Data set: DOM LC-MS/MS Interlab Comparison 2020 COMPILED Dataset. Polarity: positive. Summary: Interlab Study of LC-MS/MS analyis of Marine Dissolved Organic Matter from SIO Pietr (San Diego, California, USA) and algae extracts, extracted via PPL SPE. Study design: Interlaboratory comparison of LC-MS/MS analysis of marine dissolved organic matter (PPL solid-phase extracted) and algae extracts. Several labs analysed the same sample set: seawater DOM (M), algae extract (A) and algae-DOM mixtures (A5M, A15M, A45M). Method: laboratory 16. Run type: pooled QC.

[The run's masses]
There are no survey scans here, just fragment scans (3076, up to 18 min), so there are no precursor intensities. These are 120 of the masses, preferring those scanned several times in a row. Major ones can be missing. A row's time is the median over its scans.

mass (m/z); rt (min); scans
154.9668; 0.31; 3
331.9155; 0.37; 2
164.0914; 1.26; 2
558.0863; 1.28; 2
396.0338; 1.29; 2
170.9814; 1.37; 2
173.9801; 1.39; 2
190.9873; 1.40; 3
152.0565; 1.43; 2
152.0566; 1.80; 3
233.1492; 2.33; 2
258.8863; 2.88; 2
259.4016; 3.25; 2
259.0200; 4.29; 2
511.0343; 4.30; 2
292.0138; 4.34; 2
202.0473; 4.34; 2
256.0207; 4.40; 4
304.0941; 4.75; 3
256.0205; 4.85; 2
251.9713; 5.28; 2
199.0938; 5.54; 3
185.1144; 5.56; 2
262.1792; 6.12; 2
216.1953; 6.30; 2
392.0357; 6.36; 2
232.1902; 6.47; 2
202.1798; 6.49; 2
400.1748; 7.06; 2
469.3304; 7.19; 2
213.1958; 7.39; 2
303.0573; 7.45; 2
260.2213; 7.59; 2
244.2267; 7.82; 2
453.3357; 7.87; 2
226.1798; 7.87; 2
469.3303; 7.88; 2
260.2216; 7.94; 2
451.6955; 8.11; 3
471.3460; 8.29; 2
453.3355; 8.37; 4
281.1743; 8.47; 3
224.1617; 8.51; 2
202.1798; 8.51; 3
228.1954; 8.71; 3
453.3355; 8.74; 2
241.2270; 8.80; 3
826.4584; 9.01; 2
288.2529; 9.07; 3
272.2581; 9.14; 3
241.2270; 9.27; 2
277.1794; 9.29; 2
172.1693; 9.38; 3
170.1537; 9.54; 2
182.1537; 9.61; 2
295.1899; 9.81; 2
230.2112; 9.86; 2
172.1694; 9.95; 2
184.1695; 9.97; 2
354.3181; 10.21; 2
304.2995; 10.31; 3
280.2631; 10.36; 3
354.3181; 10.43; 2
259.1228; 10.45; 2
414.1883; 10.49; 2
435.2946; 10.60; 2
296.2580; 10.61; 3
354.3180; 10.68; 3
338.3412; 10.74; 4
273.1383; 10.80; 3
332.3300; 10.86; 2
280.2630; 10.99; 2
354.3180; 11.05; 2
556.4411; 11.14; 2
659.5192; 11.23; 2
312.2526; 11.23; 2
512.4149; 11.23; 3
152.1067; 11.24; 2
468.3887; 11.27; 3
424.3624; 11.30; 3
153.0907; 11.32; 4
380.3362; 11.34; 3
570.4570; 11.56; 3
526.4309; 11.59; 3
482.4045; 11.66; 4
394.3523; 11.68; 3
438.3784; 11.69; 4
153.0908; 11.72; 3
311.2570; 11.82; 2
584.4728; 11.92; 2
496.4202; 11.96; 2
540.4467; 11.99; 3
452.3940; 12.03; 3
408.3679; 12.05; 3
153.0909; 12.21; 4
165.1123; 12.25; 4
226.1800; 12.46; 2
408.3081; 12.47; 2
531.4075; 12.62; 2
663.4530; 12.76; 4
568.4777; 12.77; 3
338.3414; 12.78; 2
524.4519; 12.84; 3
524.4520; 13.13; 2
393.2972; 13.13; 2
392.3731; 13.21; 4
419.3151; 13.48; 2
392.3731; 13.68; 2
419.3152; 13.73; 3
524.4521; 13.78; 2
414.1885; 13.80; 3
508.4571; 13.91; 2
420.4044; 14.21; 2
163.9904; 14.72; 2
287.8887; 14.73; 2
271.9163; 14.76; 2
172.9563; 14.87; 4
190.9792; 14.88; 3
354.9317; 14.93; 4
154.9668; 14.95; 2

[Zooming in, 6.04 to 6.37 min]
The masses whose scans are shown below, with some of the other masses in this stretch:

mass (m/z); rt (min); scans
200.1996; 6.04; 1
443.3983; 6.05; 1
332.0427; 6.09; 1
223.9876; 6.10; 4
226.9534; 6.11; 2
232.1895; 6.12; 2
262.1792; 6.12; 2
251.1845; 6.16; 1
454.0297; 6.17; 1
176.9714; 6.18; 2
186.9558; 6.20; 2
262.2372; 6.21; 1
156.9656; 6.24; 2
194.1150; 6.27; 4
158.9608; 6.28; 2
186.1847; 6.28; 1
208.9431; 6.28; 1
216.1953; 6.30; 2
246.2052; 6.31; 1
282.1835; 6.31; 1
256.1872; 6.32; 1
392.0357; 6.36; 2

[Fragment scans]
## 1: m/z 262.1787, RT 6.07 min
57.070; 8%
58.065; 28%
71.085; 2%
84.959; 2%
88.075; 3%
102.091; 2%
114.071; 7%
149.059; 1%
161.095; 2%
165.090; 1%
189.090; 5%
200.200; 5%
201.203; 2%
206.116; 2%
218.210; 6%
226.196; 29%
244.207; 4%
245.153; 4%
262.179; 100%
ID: Ion formula probably C16H24NO2+. This scan alone may not settle the call.

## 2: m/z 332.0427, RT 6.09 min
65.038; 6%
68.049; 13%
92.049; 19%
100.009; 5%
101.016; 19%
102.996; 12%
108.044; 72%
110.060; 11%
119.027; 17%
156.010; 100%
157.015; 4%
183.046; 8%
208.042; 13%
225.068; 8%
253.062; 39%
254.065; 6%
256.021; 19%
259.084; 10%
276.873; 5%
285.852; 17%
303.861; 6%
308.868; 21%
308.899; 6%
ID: Precursor loses C6H8O6 to 156.010.

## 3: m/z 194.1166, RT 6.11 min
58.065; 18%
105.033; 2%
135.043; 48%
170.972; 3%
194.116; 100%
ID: Ion C11H16NO2+, likely [M]+ of C11H16NO2; structure open.
Candidates for C11H16NO2 [M]+, with the chance of each: 52% (4-carboxyphenyl)methyl-trimethylazanium, C[N+](C)(C)Cc1ccc(C(=O)O)cc1; 6% (3-carboxyphenyl)methyl-trimethylazanium, C[N+](C)(C)Cc1cccc(C(=O)O)c1; 42% something else
Peak assignments: 58.065 = C3H8N+; 105.033 = C7H5O+; 135.043 = C8H7O2+; 194.116 = C11H16NO2+ (precursor)

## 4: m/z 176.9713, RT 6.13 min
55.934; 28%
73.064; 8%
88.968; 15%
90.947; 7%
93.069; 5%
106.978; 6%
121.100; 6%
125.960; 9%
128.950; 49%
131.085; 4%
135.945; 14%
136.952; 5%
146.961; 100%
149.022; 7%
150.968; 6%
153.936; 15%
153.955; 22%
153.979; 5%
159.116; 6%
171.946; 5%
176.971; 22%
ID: Reads as inorganic or metal-containing ion.

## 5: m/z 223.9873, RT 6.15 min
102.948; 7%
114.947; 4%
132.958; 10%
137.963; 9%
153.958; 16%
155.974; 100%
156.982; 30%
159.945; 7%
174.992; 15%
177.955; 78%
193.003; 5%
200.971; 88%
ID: Reads as inorganic or metal-containing ion.

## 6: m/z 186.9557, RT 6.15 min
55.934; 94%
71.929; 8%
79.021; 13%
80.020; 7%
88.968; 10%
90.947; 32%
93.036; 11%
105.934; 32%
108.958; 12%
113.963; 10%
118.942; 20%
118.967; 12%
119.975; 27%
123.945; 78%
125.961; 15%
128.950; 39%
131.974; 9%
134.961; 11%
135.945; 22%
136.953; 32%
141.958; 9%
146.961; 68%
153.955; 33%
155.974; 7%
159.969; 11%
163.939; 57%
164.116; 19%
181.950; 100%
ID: Reads as inorganic or metal-containing ion.

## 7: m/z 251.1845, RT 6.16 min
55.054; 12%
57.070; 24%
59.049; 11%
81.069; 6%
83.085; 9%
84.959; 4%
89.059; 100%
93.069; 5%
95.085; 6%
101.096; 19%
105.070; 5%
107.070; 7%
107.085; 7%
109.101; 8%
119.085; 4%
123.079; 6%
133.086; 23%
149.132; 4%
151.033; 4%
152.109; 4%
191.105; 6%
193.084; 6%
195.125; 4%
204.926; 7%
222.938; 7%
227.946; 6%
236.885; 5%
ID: Level 3: C12H26O5 | [M+H]+ | Tetraethyleneglycol monobutyl ether or isomer | CCCCOCCOCCOCCOCCO.
Peak assignments: 55.054 = C4H7+; 57.070 = C4H9+; 59.049 = C3H7O+; 83.085 = C6H11+; 89.059 = C4H9O2+; 101.096 = C6H13O+; 107.070 = C4H11O3+; 133.086 = C6H13O3+

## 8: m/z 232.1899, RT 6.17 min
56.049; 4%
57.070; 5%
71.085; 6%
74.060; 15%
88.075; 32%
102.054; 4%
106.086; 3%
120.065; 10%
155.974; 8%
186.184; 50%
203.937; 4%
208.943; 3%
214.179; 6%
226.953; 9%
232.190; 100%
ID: Level 3: related to the [M+H]+ ion of a known compound, CCCCCCCCNC(CO)C(=O)O, with +CH2 (+14.0157 Da). (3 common, 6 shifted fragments) Formula C12H25NO3, [M+H]+. The link is tentative.
Peak assignments: 56.049 = C3H6N+; 57.070 = C4H9+; 71.085 = C5H11+; 74.060 = C3H8NO+; 88.075 = C4H10NO+; 102.054 = C4H8NO2+; 120.065 = C4H10NO3+; 186.184 = C11H24NO+; 214.179 = C12H24NO2+; 232.190 = C12H26NO3+ (precursor)

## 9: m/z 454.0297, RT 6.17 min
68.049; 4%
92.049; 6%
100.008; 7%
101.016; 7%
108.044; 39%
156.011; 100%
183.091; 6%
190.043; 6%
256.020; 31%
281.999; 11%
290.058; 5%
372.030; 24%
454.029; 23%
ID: Not annotated.

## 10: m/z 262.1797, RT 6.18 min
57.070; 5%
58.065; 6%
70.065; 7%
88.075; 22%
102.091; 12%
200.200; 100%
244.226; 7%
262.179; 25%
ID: Ion formula probably C16H24NO2+. The call may need more than this one scan.

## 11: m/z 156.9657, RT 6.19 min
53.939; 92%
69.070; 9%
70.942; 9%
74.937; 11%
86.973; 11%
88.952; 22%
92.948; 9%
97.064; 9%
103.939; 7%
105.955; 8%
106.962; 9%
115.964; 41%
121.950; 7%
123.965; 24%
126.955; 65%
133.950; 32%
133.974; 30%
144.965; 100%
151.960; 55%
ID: Reads as inorganic or metal-containing ion.

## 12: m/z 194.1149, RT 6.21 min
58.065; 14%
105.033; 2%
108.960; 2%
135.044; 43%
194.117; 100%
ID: Ion C11H16NO2+, likely [M+H]+ of C11H15NO2; structure open.
Candidates for C11H15NO2 [M+H]+, with the chance of each: 26% Butyl 4-aminobenzoate, CCCCOC(=O)c1ccc(N)cc1; 74% something else
Peak assignments: 58.065 = C3H8N+; 105.033 = C7H5O+; 135.044 = C8H7O2+; 194.117 = C11H16NO2+ (precursor)

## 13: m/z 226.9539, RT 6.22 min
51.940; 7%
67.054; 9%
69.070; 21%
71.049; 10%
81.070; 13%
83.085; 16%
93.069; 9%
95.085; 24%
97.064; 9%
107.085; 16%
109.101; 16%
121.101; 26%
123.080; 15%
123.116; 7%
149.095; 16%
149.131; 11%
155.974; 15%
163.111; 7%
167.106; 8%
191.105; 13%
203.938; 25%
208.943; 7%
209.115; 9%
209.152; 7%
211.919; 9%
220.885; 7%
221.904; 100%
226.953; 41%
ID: Unknown.

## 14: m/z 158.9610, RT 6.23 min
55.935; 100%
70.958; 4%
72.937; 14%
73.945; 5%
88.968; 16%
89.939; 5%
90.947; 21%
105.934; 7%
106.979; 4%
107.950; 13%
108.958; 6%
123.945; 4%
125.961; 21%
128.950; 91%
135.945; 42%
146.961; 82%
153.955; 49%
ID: Reads as inorganic or metal-containing ion.

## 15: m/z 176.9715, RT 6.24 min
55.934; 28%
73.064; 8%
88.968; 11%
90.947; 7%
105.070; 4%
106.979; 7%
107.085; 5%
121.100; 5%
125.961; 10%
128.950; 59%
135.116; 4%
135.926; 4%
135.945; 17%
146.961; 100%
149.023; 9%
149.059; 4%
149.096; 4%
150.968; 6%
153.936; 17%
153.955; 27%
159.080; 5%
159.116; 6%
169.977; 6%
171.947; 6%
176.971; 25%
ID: Reads as inorganic or metal-containing ion.

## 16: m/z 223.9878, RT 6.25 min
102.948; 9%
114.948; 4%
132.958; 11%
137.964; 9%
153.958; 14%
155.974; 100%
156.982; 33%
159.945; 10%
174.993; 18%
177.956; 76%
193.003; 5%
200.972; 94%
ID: Reads as inorganic or metal-containing ion.

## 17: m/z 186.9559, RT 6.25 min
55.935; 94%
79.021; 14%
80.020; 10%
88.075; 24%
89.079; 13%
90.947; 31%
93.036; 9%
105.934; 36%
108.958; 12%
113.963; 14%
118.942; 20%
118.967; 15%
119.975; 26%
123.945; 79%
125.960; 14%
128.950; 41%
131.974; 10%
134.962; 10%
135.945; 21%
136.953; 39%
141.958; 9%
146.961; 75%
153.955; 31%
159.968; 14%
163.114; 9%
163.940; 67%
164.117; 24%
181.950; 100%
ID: Reads as inorganic or metal-containing ion.

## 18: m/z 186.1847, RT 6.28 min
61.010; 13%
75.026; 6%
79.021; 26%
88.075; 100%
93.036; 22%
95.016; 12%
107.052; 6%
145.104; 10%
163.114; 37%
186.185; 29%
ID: Composition C11H24NO+; not identified further. May be an in-source fragment.

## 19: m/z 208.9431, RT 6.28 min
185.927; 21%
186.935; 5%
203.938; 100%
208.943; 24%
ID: Reads as inorganic or metal-containing ion.

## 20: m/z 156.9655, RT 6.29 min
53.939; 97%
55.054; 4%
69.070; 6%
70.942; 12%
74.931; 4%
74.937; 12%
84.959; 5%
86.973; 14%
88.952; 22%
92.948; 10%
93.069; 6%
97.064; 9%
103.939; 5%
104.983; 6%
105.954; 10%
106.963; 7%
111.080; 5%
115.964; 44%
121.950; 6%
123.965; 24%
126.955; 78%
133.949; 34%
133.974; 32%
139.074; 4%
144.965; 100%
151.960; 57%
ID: Reads as inorganic or metal-containing ion.

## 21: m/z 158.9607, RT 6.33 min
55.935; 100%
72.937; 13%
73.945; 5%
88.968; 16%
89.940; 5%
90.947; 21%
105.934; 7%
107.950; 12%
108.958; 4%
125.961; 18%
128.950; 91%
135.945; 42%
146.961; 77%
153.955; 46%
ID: Reads as inorganic or metal-containing ion.

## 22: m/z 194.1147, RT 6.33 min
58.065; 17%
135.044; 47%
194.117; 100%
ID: Ion C11H16NO2+, likely [M+H]+ of C11H15NO2; structure open.
Candidates for C11H15NO2 [M+H]+, with the chance of each: 26% Butyl 4-aminobenzoate, CCCCOC(=O)c1ccc(N)cc1; 74% something else
Peak assignments: 58.065 = C3H8N+; 135.044 = C8H7O2+; 194.117 = C11H16NO2+ (precursor)

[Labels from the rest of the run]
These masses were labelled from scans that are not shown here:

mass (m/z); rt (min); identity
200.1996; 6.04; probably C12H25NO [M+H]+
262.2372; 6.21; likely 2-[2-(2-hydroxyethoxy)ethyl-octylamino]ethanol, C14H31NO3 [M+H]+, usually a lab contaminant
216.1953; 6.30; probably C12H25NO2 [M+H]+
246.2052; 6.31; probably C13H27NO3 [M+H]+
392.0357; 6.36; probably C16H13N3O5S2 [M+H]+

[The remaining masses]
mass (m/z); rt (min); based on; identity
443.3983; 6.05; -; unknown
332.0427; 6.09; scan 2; unknown
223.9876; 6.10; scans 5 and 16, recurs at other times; probably an inorganic or metal-containing ion (perhaps background, or a peak's tail)
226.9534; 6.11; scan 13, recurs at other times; unknown (perhaps background, or a peak's tail)
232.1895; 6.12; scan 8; probably C12H25NO3 [M+H]+
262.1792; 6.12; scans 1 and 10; tentatively C16H24NO2+
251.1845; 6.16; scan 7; tentatively Tetraethyleneglycol monobutyl ether or an isomer, C12H26O5 [M+H]+, usually a lab contaminant
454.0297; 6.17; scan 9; unknown
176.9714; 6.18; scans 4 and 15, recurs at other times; probably an inorganic or metal-containing ion (perhaps background, or a peak's tail)
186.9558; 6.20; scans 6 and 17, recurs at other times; probably an inorganic or metal-containing ion (perhaps background, or a peak's tail)
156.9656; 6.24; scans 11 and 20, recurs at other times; probably an inorganic or metal-containing ion (perhaps background, or a peak's tail)
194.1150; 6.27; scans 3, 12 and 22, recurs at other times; probably C11H16NO2 [M]+ (perhaps background, or a peak's tail)
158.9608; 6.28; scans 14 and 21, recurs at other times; probably an inorganic or metal-containing ion (perhaps background, or a peak's tail)
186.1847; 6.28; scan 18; probably C11H24NO+
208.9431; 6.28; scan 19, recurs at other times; probably an inorganic or metal-containing ion (perhaps background, or a peak's tail)
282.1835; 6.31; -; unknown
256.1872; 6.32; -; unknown